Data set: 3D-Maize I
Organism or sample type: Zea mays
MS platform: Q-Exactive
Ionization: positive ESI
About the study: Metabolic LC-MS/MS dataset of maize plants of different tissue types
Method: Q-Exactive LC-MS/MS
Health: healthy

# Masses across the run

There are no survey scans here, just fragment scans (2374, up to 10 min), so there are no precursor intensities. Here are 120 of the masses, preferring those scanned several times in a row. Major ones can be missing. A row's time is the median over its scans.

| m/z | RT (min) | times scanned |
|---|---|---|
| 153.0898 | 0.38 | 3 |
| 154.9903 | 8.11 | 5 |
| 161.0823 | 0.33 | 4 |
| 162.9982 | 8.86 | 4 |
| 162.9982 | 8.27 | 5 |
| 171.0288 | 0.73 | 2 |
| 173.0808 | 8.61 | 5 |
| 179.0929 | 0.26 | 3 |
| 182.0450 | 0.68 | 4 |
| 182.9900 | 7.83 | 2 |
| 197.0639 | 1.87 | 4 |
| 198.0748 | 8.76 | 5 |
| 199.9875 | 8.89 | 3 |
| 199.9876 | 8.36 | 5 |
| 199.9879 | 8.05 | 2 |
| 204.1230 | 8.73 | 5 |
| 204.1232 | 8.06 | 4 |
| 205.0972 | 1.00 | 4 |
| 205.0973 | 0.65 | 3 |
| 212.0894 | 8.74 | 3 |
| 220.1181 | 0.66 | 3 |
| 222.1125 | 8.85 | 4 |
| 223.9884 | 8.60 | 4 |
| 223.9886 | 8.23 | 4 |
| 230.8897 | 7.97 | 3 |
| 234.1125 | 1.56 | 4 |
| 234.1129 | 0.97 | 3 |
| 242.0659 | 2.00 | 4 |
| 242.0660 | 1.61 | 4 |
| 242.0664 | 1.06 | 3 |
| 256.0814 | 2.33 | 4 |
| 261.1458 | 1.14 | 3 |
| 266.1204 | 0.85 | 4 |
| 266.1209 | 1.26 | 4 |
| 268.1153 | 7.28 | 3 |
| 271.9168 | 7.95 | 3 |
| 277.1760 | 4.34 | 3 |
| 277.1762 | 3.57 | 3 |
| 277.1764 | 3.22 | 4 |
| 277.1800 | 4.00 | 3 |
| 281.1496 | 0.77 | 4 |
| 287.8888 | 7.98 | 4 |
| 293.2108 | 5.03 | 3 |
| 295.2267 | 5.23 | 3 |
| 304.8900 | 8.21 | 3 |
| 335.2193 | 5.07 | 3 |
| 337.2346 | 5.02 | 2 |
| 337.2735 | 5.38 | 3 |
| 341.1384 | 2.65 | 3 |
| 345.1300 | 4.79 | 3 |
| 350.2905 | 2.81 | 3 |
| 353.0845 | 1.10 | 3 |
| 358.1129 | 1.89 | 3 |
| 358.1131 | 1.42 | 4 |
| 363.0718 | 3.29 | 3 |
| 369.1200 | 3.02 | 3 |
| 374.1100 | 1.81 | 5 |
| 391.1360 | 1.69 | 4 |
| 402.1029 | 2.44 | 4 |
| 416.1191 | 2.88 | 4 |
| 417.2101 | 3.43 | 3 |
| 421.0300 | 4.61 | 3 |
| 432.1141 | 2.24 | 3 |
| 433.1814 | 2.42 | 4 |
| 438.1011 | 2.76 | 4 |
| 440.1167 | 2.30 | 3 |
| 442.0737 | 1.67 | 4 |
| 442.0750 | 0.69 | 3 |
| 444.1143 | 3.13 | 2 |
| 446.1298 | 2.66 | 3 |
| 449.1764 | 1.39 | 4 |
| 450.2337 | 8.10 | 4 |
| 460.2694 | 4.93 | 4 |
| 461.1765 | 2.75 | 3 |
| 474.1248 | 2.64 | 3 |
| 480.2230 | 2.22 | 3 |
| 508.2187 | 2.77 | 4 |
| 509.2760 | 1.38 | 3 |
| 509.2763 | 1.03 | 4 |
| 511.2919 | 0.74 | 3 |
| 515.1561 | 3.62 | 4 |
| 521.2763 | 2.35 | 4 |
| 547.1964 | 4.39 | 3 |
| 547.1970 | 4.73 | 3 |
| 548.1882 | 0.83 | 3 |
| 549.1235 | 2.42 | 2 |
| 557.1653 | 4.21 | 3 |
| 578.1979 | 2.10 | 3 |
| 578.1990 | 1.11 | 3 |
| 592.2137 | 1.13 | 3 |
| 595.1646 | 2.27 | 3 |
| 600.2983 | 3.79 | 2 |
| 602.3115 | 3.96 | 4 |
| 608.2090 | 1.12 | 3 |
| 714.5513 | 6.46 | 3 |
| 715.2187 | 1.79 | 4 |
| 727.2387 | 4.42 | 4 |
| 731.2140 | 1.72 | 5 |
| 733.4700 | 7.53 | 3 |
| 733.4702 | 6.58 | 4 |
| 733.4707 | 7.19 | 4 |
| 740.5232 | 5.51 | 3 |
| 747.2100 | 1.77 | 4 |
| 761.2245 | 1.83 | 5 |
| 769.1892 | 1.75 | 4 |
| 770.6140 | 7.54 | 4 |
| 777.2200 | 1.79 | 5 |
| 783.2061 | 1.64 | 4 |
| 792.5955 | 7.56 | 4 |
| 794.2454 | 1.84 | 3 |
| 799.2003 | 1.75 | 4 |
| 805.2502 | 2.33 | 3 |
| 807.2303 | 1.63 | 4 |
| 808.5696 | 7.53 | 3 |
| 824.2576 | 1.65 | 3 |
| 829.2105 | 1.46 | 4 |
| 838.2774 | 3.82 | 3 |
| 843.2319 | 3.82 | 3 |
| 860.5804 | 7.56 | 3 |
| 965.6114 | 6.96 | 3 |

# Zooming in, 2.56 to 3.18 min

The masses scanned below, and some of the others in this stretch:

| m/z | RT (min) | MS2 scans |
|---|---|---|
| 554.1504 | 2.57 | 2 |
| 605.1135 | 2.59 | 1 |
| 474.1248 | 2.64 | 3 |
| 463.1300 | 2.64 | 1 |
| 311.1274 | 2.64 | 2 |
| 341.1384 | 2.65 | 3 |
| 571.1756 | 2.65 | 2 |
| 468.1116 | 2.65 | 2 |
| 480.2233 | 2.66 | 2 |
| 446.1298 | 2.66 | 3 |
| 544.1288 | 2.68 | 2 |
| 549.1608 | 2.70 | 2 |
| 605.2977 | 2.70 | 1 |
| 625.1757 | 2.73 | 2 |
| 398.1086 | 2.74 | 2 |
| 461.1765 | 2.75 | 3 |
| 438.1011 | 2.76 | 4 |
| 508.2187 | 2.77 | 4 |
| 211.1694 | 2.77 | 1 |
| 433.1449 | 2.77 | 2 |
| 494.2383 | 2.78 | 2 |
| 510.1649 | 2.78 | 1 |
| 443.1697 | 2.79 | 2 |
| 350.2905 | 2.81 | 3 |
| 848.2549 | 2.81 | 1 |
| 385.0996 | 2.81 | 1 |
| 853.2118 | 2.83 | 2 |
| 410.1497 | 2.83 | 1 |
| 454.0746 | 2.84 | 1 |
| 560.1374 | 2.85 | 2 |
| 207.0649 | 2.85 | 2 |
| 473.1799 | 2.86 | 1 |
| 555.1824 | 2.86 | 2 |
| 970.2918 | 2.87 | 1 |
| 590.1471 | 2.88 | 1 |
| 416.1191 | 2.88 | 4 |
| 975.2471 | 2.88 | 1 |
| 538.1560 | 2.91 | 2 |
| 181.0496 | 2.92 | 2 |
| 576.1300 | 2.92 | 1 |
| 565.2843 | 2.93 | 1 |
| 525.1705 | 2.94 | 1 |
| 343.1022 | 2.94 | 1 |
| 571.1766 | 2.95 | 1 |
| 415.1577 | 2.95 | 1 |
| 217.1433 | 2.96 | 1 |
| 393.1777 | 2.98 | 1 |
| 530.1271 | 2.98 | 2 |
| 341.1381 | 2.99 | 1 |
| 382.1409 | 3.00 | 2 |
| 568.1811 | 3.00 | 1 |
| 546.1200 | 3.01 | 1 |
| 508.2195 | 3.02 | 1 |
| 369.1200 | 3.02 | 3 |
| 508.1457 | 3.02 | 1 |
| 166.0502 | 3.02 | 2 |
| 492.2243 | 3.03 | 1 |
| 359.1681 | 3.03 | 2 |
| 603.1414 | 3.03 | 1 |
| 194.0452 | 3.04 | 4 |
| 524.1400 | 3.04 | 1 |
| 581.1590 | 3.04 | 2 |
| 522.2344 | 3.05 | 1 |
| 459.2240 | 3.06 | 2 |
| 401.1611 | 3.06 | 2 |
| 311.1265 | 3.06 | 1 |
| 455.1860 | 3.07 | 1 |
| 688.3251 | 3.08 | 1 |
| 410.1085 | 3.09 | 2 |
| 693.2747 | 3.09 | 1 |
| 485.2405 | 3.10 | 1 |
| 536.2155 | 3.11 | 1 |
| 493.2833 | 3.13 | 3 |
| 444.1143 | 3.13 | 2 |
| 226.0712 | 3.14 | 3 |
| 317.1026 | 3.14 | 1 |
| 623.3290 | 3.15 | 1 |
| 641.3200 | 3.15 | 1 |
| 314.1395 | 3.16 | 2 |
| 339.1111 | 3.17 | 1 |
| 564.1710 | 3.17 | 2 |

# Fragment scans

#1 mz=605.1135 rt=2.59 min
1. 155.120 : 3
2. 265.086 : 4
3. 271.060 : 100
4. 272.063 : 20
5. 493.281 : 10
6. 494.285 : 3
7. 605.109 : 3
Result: Likely formula C27H25O16 ([M]+, ion C27H25O16+).
Possible structures (probability):
- Pelargonidin 3-O-3'',6''-O-dimalonylglucoside, O=C(O)CC(=O)OCC1OC(Oc2cc3c(O)cc(O)cc3[o+]c2-c2ccc(O)cc2)C(O)C(OC(=O)CC(=O)O)C1O as [M]+ 47%
- Clerodendrin, O=C(O)C1OC(OC2C(Oc3cc(O)c4c(=O)cc(-c5ccc(O)cc5)oc4c3)OC(C(=O)O)C(O)C2O)C(O)C(O)C1O as [M+H-H2O]+ 3%
- other 50%
Peak formulas, by exact mass:
- 265.086: C17H13O3+
- 271.060: C15H11O5+
- 605.109: precursor

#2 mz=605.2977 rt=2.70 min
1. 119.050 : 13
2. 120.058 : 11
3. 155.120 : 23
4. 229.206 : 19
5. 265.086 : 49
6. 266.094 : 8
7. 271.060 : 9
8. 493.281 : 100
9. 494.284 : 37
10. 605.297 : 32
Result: Not annotated.

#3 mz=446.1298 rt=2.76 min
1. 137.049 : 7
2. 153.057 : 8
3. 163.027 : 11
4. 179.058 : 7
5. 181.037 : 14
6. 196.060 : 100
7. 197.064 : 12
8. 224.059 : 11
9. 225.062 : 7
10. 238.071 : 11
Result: Likely formula C18H23NO12 ([M+H]+, ion C18H24NO12+).
Peak formulas, by exact mass:
- 163.027: C8H5NO3+•
- 181.037: C8H7NO4+•
- 196.060: C9H10NO4+
- 225.062: C7H13O8+
- 238.071: C11H12NO5+

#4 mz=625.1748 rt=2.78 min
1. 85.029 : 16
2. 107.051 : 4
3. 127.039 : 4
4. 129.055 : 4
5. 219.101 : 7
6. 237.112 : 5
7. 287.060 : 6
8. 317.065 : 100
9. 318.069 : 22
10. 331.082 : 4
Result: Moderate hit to isorhamnetin-3-O-rutinoside, C(OC1OC(C)C(O)C(O)C1O)C1OC(Oc2c(-c3ccc(O)c(OC)c3)oc3cc(O)cc(O)c3c2=O)C(O)C(O)C1O; C28H32O16 as [M+H]+. The formula is firmer than the structure. The isomer Isorhamnetin 3-O-neohesperidoside (COc1cc(-c2oc3cc(O)cc(O)c3c(=O)c2OC2OC(CO)C(O)C(O)C2OC2OC(C)C(O)C(O)C2O)ccc1O) fits about as well.
Peak formulas, by exact mass:
- 85.029: C4H5O2+
- 127.039: C6H7O3+
- 129.055: C6H9O3+
- 317.065: C16H13O7+

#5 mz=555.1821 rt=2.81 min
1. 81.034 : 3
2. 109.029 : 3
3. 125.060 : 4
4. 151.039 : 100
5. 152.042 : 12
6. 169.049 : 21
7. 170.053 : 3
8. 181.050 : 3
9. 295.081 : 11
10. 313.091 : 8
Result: Likely formula C24H27NO13 ([M+NH4]+, ion C24H31N2O13+).
Possible structures for C24H27NO13 [M+NH4]+ (probability):
- COc1cc(C(=O)OCC2OC(Oc3ccc(C(=O)NCC(=O)O)cc3OC)C(O)C(O)C2O)ccc1O (in silico) 12%
- other 88%
Peak formulas, by exact mass:
- 125.060: C7H9O2+
- 151.039: C8H7O3+
- 169.049: C8H9O4+
- 295.081: C14H15O7+
- 313.091: C14H17O8+

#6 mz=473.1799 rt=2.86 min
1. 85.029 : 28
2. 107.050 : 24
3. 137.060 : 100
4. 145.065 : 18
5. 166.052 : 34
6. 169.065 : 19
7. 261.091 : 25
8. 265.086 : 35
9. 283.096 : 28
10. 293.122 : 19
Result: Ion formula C25H29O9+; adduct and structure open.
Peak formulas, by exact mass:
- 85.029: C4H5O2+
- 107.050: C7H7O+
- 137.060: C8H9O2+
- 145.065: C10H9O+
- 169.065: C12H9O+
- 261.091: C18H13O2+
- 265.086: C17H13O3+
- 283.096: C17H15O4+ (loss of C8H14O5)

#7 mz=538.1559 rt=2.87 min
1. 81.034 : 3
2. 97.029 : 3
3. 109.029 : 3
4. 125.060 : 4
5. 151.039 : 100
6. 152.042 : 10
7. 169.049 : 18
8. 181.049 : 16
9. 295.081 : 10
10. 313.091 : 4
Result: Comes out with scan 5, and the two masses fit one molecule, C24H27NO13, as [M+NH4]+ there and [M+H]+ here. So this ion is probably C24H28NO13+.
Peak formulas, by exact mass:
- 125.060: C7H9O2+
- 151.039: C8H7O3+
- 169.049: C8H9O4+
- 181.049: C9H9O4+
- 295.081: C14H15O7+

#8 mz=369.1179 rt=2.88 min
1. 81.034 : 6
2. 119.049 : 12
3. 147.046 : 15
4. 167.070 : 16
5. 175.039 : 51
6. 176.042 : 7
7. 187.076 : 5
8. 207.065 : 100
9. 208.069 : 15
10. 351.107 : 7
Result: Ion formula C17H21O9+; adduct and structure open. Likely class: Cinnamic acids and derivatives.
Peak formulas, by exact mass:
- 81.034: C5H5O+
- 119.049: C8H7O+
- 167.070: C9H11O3+
- 175.039: C10H7O3+ (loss of C7H14O6)
- 187.076: C12H11O2+ (loss of C5H10O7)
- 207.065: C11H11O4+ (loss of C6H10O5)
- 351.107: C17H19O8+ (loss of H2O)

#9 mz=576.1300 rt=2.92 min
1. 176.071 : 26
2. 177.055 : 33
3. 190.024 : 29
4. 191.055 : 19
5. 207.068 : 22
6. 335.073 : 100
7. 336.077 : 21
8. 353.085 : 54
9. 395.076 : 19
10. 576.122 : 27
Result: Ion formula probably C24H27NNaO14+. This ion alone may not settle the call.
Peak formulas, by exact mass:
- 176.071: C10H10NO2+
- 177.055: C10H9O3+
- 190.024: C8H7NaO4+•
- 191.055: C7H11O6+
- 207.068: C14H9NO+•
- 335.073: C14H16NaO8+
- 353.085: C14H18NaO9+

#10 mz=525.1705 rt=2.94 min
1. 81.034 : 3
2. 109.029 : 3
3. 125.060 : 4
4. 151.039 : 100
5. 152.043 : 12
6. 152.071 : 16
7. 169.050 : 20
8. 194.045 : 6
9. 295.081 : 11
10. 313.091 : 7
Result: Formula candidates: C23H29N2O12+ 0.25.

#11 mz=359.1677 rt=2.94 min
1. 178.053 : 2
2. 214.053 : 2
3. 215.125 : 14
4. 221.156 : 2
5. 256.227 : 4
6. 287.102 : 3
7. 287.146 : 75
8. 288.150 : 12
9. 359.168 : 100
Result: Likely formula C15H28O8 ([M+Na]+, ion C15H28NaO8+). This ion alone may not settle the call.
Peak formulas, by exact mass:
- 215.125: C9H20NaO4+ (loss of C6H8O4)
- 287.146: C12H24NaO6+ (loss of C3H4O2)
- 359.168: precursor

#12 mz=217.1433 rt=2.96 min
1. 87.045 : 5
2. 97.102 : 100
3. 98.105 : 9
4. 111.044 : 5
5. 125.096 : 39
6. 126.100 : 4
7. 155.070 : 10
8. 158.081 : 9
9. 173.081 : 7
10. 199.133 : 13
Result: Ion formula C11H21O4+; adduct and structure open.
Peak formulas, by exact mass:
- 87.045: C4H7O2+ (loss of C7H14O2)
- 97.102: C7H13+ (loss of C4H8O4)
- 111.044: C6H7O2+
- 125.096: C8H13O+ (loss of C3H8O3)
- 155.070: C8H11O3+
- 173.081: C8H13O4+ (loss of C3H8)
- 199.133: C11H19O3+ (loss of H2O)

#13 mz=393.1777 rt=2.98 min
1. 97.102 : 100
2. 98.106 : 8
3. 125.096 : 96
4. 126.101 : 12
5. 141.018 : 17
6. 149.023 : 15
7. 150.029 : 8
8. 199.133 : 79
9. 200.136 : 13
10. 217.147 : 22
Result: Mass differences fit C6H8O6 to 217.147. By mass alone: 97.102 C7H13+.

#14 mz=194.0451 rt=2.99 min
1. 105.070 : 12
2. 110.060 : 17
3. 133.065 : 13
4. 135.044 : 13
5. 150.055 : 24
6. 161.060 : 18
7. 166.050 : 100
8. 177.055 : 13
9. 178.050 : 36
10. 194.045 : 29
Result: Ion formula C9H8NO4+; adduct and structure open.
Peak formulas, by exact mass:
- 110.060: C6H8NO+ (loss of C3O3)
- 135.044: C8H7O2+ (loss of CHNO2)
- 150.055: C8H8NO2+ (loss of CO2)
- 166.050: C8H8NO3+ (loss of CO)
- 194.045: precursor

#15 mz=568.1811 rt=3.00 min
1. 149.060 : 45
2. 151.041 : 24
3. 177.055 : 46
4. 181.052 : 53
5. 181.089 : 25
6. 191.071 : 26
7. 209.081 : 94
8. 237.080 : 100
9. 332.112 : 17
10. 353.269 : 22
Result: No annotation.

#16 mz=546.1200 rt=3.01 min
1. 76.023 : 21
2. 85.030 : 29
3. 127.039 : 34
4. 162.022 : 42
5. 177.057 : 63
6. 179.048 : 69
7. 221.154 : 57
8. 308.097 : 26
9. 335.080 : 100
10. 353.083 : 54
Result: Ion formula probably C23H25NNaO13+. This ion alone may not settle the call.

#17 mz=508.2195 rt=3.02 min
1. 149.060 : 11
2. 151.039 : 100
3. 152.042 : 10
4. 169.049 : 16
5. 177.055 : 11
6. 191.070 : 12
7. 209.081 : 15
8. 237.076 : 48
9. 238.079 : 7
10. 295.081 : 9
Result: Ion formula probably C25H34NO10+. This scan alone may not settle the call.
Peak formulas, by exact mass:
- 149.060: C9H9O2+
- 151.039: C8H7O3+
- 169.049: C8H9O4+
- 177.055: C10H9O3+
- 191.070: C11H11O3+
- 209.081: C11H13O4+
- 237.076: C12H13O5+
- 295.081: C14H15O7+

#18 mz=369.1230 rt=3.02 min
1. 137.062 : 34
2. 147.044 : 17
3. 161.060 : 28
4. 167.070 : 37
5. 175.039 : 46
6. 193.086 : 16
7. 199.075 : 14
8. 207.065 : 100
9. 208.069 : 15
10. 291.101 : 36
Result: Formula candidates: C15H21N4O5S+ 0.48.

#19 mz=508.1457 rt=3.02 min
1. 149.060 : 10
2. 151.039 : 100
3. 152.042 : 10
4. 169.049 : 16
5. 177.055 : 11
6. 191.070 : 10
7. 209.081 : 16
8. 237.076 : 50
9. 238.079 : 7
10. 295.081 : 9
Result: Ion formula C23H26NO12+; adduct and structure open.
Peak formulas, by exact mass:
- 149.060: C9H9O2+
- 151.039: C8H7O3+
- 169.049: C8H9O4+
- 177.055: C10H9O3+
- 191.070: C11H11O3+
- 209.081: C11H13O4+
- 237.076: C12H13O5+
- 295.081: C14H15O7+

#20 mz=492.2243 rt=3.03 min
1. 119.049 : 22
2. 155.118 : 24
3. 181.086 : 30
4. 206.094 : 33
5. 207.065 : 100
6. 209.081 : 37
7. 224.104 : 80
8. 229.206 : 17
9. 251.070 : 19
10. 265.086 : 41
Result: Likely formula C25H30O9 ([M+NH4]+, ion C25H34NO9+).
Possible structures for C25H30O9 [M+NH4]+ (probability):
- COc1cc(C(OC(C)=O)C(C)Oc2c(OC)cc(C=CC=O)cc2OC)cc(OC)c1OC (in silico) 19%
- other 81%
Peak formulas, by exact mass:
- 119.049: C8H7O+
- 181.086: C10H13O3+
- 206.094: C12H14O3+•
- 207.065: C11H11O4+
- 209.081: C11H13O4+
- 224.104: C12H16O4+•
- 251.070: C16H11O3+
- 265.086: C17H13O3+

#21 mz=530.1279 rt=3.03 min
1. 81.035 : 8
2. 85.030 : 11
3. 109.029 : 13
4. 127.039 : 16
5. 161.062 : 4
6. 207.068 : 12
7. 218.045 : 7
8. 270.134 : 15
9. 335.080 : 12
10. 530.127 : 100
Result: Likely formula C23H25NO12 ([M+Na]+, ion C23H25NNaO12+). This ion alone may not settle the call.
Peak formulas, by exact mass:
- 109.029: C6H5O2+
- 127.039: C6H7O3+
- 207.068: C14H9NO+•
- 218.045: C11H8NO4+
- 270.134: C13H20NO5+
- 530.127: precursor

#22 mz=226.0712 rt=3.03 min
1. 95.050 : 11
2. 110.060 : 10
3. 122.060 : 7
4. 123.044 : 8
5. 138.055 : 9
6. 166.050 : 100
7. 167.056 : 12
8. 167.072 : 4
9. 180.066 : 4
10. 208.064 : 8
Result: [M+H]+ of C10H11NO5; best candidate, uncertain: HDMBOA, COc1ccc2c(c1)OC(O)C(=O)N2OC.
Possible structures for C10H11NO5 [M+H]+ (probability):
- HDMBOA, COc1ccc2c(c1)OC(O)C(=O)N2OC 65%
- 4-hydroxy-2,7-dimethoxy-1,4-benzoxazin-3-one, COc1ccc2c(c1)OC(OC)C(=O)N2O 4%
- COC(=O)C(=O)Nc1cc(OC)ccc1O (in silico) 3%
- other 28%
Peak formulas, by exact mass:
- 95.050: C6H7O+ (loss of C4H5NO4)
- 110.060: C6H8NO+ (loss of C4H4O4)
- 122.060: C7H8NO+ (loss of C3H4O4)
- 123.044: C7H7O2+ (loss of C3H5NO3)
- 138.055: C7H8NO2+ (loss of C3H4O3)
- 166.050: C8H8NO3+ (loss of C2H4O2)
- 180.066: C9H10NO3+ (loss of CH2O2)

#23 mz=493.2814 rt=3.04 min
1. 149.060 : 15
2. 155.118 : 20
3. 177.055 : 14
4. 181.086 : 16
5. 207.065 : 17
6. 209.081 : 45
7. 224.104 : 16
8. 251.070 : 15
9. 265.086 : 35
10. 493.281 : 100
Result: Tentatively O=C1C2c3cc(ccc3OC2c2ccc(O)cc2)C2CC(O)=NCCCN1CCCCNCCCN2 or a related isomer (C28H36N4O4, [M+H]+).
Possible structures for C28H36N4O4 [M+H]+ (probability):
- O=C1C2c3cc(ccc3OC2c2ccc(O)cc2)C2CC(O)=NCCCN1CCCCNCCCN2 38%
- O=C1CC2NCCCNCCCCN(CCCN1)C(=O)C=Cc1ccc(O)c(c1)Oc1ccc2cc1 12%
- O=C1CC2NCCCNCCCCN(CCCN1)C(=O)C1c3c(cccc32)OC1c1ccc(O)cc1 6%
- other 44%
Peak formulas, by exact mass:
- 149.060: C9H9O2+
- 155.118: C8H15N2O+
- 177.055: C10H9O3+
- 181.086: C10H13O3+
- 207.065: C11H11O4+
- 209.081: C11H13O4+
- 224.104: C10H14N3O3+
- 251.070: C16H11O3+
- 265.086: C17H13O3+
- 493.281: precursor

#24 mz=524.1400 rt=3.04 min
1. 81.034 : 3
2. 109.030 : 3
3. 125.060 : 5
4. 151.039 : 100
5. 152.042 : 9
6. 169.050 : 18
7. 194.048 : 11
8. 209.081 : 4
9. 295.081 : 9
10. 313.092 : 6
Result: Ion formula C23H26NO13+; adduct and structure open.
Peak formulas, by exact mass:
- 125.060: C7H9O2+
- 151.039: C8H7O3+
- 169.050: C8H9O4+
- 295.081: C14H15O7+
- 313.092: C14H17O8+

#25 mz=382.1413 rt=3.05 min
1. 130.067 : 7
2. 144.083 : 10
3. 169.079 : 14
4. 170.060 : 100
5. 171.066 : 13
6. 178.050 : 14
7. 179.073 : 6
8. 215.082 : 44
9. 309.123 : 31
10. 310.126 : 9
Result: Likely formula C20H19N3O5 ([M+H]+, ion C20H20N3O5+).
Peak formulas, by exact mass:
- 170.060: C11H8NO+
- 178.050: C9H8NO3+
- 215.082: C12H11N2O2+ (loss of C8H9NO3)
- 309.123: C18H17N2O3+ (loss of C2H3NO2)

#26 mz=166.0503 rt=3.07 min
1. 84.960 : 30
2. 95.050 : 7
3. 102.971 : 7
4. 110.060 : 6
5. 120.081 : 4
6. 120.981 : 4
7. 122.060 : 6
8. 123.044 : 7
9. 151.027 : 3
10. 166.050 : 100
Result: Ion formula C8H8NO3+; adduct and structure open. Possibly formed in the source.

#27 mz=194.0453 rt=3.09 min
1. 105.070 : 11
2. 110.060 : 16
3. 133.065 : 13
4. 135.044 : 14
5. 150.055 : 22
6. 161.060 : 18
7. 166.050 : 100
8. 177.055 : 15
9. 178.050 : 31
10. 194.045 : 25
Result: Ion formula C9H8NO4+; adduct and structure open.
Peak formulas, by exact mass:
- 110.060: C6H8NO+ (loss of C3O3)
- 135.044: C8H7O2+ (loss of CHNO2)
- 150.055: C8H8NO2+ (loss of CO2)
- 166.050: C8H8NO3+ (loss of CO)
- 194.045: precursor

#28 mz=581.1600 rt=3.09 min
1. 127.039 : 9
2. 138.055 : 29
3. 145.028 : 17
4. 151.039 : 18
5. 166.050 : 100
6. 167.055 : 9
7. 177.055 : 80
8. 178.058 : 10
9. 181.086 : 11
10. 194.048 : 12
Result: By mass alone: 127.039 C6H7O3+.

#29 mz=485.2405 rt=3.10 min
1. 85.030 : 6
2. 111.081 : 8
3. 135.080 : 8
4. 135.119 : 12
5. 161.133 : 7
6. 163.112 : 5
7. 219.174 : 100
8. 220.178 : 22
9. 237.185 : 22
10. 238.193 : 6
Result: Ion formula C24H37O10+; adduct and structure open.
Peak formulas, by exact mass:
- 111.081: C7H11O+
- 135.080: C9H11O+
- 161.133: C12H17+
- 163.112: C11H15O+
- 219.174: C15H23O+
- 237.185: C15H25O2+

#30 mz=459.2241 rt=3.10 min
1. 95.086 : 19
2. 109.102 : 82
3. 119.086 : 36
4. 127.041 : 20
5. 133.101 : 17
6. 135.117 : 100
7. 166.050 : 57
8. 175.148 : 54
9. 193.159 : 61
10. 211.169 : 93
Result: Tentatively CC1=CC(=O)CC(C)(C)C1CCC(C)OC1OC(COC(=O)CC(=O)O)C(O)C(O)C1O or a related isomer (C22H34O10, [M+H]+).
Peak formulas, by exact mass:
- 95.086: C7H11+
- 109.102: C8H13+
- 119.086: C9H11+
- 133.101: C10H13+
- 135.117: C10H15+
- 175.148: C13H19+
- 193.159: C13H21O+
- 211.169: C13H23O2+

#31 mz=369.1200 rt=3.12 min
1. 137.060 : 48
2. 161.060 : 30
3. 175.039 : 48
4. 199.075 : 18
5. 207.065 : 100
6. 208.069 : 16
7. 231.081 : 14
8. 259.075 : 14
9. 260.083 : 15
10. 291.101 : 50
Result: Ion formula probably C17H21O9+. This scan alone may not settle the call.
Possible structures for C17H22O10 [M+H-H2O]+ (probability):
- COc1cc(C=CC(=O)OCC2OC(O)C(O)C(O)C2O)cc(OC)c1O 9%
- Sinapoylhexoside, COc1cc(C=CC(=O)OC2OC(CO)C(O)C(O)C2O)cc(OC)c1O 9%
- COc1cc(C=CC(=O)OCC(O)C(O)C(O)C(O)C=O)cc(OC)c1O 4%
- other 78%
Peak formulas, by exact mass:
- 137.060: C8H9O2+
- 161.060: C10H9O2+
- 175.039: C10H7O3+ (loss of C7H14O6)
- 199.075: C13H11O2+ (loss of C4H10O7)
- 207.065: C11H11O4+ (loss of C6H10O5)

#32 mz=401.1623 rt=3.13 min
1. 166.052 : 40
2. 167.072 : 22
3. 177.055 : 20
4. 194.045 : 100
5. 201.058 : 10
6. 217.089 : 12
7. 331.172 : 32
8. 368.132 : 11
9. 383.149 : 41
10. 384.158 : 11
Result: Probably not a sample metabolite as such: calcium adduct ion, CaC17H28N3O4Na+.

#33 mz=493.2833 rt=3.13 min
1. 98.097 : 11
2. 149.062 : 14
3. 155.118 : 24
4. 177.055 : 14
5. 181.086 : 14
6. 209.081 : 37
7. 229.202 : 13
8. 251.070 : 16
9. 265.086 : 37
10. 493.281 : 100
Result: Likely formula C28H36N4O4 ([M+H]+, ion C28H37N4O4+). This scan alone may not settle the call.
Possible structures for C28H36N4O4 [M+H]+ (probability):
- O=C1C2c3cc(ccc3OC2c2ccc(O)cc2)C2CC(O)=NCCCN1CCCCNCCCN2 28%
- O=C1CC2NCCCNCCCCN(CCCN1)C(=O)C=Cc1ccc(O)c(c1)Oc1ccc2cc1 8%
- O=C1CC2NCCCNCCCCN(CCCN1)C(=O)C1c3c(cccc32)OC1c1ccc(O)cc1 4%
- other 60%
Peak formulas, by exact mass:
- 98.097: C6H12N+
- 155.118: C8H15N2O+
- 177.055: C10H9O3+
- 181.086: C10H13O3+
- 209.081: C11H13O4+
- 229.202: C11H25N4O+
- 251.070: C16H11O3+
- 265.086: C17H13O3+
- 493.281: precursor

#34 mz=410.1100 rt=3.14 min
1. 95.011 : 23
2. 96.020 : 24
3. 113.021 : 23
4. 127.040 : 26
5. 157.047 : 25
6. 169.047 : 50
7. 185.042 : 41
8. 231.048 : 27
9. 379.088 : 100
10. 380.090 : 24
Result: By mass alone: 127.040 C6H7O3+.

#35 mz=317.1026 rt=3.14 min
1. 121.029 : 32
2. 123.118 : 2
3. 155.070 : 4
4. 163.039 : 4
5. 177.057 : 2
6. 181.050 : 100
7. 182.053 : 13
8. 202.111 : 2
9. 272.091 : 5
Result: Likely formula C17H16O6 ([M+H]+, ion C17H17O6+).
Possible structures for C17H16O6 [M+H]+ (probability):
- COc1cc(O)c(C(=O)CC(=O)c2ccc(O)cc2)c(OC)c1 12%
- other 88%
Peak formulas, by exact mass:
- 121.029: C7H5O2+ (loss of C10H12O4)
- 163.039: C9H7O3+ (loss of C8H10O3)
- 181.050: C9H9O4+ (loss of C8H8O2)

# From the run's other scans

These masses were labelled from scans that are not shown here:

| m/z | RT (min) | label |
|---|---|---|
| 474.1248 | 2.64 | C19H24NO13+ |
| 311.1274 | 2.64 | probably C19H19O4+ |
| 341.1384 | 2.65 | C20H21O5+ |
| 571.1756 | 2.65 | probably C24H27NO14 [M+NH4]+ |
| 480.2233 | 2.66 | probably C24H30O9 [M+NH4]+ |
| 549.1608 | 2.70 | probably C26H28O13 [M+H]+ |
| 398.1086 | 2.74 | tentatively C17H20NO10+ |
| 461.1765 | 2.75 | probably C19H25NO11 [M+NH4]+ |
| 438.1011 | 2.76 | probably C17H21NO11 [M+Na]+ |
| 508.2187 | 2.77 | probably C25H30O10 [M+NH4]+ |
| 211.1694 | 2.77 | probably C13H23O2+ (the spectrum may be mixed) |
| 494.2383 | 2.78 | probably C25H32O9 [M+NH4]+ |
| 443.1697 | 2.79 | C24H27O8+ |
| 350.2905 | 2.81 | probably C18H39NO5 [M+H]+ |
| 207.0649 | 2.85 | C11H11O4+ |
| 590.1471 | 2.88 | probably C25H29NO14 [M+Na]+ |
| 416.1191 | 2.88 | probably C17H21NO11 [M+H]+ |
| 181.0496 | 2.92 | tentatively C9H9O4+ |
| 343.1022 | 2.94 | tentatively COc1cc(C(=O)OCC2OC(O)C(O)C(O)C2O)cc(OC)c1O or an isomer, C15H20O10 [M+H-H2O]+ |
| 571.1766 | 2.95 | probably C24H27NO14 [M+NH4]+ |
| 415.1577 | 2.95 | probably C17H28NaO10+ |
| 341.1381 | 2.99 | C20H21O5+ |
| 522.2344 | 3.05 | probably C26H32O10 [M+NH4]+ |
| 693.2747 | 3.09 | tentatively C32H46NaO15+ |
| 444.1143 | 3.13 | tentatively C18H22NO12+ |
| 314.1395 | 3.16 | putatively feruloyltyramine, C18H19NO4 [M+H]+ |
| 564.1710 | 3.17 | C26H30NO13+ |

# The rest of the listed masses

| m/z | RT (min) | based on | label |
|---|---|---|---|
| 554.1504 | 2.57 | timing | probably [M+H]+ of the molecule that gives 571.1756 (C24H27NO14) |
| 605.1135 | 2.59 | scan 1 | probably C27H25O16 [M]+ |
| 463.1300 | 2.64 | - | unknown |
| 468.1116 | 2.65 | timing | probably [M+Na]+ of the molecule that gives 446.1298 (C18H23NO12) |
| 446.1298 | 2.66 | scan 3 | probably C18H23NO12 [M+H]+ |
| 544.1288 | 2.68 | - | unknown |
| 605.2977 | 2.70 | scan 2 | unknown |
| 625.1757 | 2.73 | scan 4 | tentatively isorhamnetin-3-O-rutinoside or an isomer, C28H32O16 [M+H]+ |
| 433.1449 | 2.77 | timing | probably [M+NH4]+ of the molecule that gives 438.1011 (C17H21NO11) |
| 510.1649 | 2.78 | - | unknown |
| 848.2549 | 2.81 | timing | probably [2M+NH4]+ of the molecule that gives 416.1191 (C17H21NO11) |
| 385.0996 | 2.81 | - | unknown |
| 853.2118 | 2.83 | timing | probably [2M+Na]+ of the molecule that gives 438.1011 (C17H21NO11) |
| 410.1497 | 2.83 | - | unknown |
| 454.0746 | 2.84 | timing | probably [M+K]+ of the molecule that gives 416.1191 (C17H21NO11) |
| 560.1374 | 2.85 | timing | probably [M+Na]+ of the molecule that gives 555.1824 (C24H27NO13) |
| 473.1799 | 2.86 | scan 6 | C25H29O9+ |
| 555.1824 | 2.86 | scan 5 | probably C24H27NO13 [M+NH4]+ |
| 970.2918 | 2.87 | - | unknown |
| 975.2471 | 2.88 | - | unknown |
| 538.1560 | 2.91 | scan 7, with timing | probably [M+H]+ of the molecule that gives 555.1824 (C24H27NO13) |
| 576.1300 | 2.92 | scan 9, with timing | probably [M+Na]+ of the molecule that gives 571.1766 (C24H27NO14) |
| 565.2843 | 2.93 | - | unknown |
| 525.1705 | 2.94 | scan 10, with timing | probably [M+NH4]+ of the molecule that gives 530.1271 (C23H25NO12) |
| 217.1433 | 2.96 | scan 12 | C11H21O4+ |
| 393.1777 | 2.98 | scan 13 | unknown |
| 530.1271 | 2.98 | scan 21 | probably C23H25NO12 [M+Na]+ |
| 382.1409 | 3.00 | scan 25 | probably C20H19N3O5 [M+H]+ |
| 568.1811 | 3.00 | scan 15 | unknown |
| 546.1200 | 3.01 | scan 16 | tentatively C23H25NNaO13+ |
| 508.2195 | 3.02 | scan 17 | tentatively C25H34NO10+ |
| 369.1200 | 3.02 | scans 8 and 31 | C17H21O9+ |
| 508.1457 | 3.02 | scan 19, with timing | probably [M+H]+ of the molecule that gives 530.1271 (C23H25NO12) |
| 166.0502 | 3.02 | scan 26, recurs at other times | probably C8H8NO3+ (perhaps background, or a peak's tail) |
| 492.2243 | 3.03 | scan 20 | probably C25H30O9 [M+NH4]+ |
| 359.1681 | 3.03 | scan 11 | probably C15H28O8 [M+Na]+ |
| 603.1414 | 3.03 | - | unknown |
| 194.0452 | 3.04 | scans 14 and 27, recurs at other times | C9H8NO4+ (perhaps background, or a peak's tail) |
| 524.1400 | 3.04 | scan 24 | C23H26NO13+ |
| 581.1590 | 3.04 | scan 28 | unknown |
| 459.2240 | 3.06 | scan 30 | tentatively CC1=CC(=O)CC(C)(C)C1CCC(C)OC1OC(COC(=O)CC(=O)O)C(O)C(O)C1O or an isomer, C22H34O10 [M+H]+ |
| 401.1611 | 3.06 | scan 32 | probably a calcium adduct ion |
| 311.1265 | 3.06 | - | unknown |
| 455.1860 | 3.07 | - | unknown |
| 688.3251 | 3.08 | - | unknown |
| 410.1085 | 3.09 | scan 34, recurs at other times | unknown (perhaps background, or a peak's tail) |
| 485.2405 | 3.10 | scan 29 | C24H37O10+ |
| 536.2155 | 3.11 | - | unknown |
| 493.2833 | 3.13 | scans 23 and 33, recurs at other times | tentatively O=C1C2c3cc(ccc3OC2c2ccc(O)cc2)C2CC(O)=NCCCN1CCCCNCCCN2 or an isomer, C28H36N4O4 [M+H]+ (perhaps background, or a peak's tail) |
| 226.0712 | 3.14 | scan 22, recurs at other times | tentatively HDMBOA, C10H11NO5 [M+H]+ (perhaps background, or a peak's tail) |
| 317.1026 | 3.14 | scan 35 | probably C17H16O6 [M+H]+ |
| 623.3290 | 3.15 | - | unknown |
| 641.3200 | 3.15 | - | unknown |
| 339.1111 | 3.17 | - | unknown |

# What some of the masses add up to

- At 2.65 min, 2 masses probably come from one molecule, C24H27NO14: 571.1756 [M+NH4]+ and 554.1504 [M+H]+.
- At 2.66 min, 2 masses probably come from one molecule, C18H23NO12: 446.1298 [M+H]+ and 468.1116 [M+Na]+.
- At 2.76 min, 3 masses probably come from one molecule, C17H21NO11: 438.1011 [M+Na]+, 433.1449 [M+NH4]+ and 853.2118 [2M+Na]+.
- At 2.86 min, 3 masses probably come from one molecule, C24H27NO13: 555.1824 [M+NH4]+, 538.1560 [M+H]+ and 560.1374 [M+Na]+.
- At 2.88 min, 3 masses probably come from one molecule, C17H21NO11: 416.1191 [M+H]+, 454.0746 [M+K]+ and 848.2549 [2M+NH4]+.
- At 2.95 min, 2 masses probably come from one molecule, C24H27NO14: 571.1766 [M+NH4]+ and 576.1300 [M+Na]+.
- At 2.98 min, 3 masses probably come from one molecule, C23H25NO12: 530.1271 [M+Na]+, 508.1457 [M+H]+ and 525.1705 [M+NH4]+.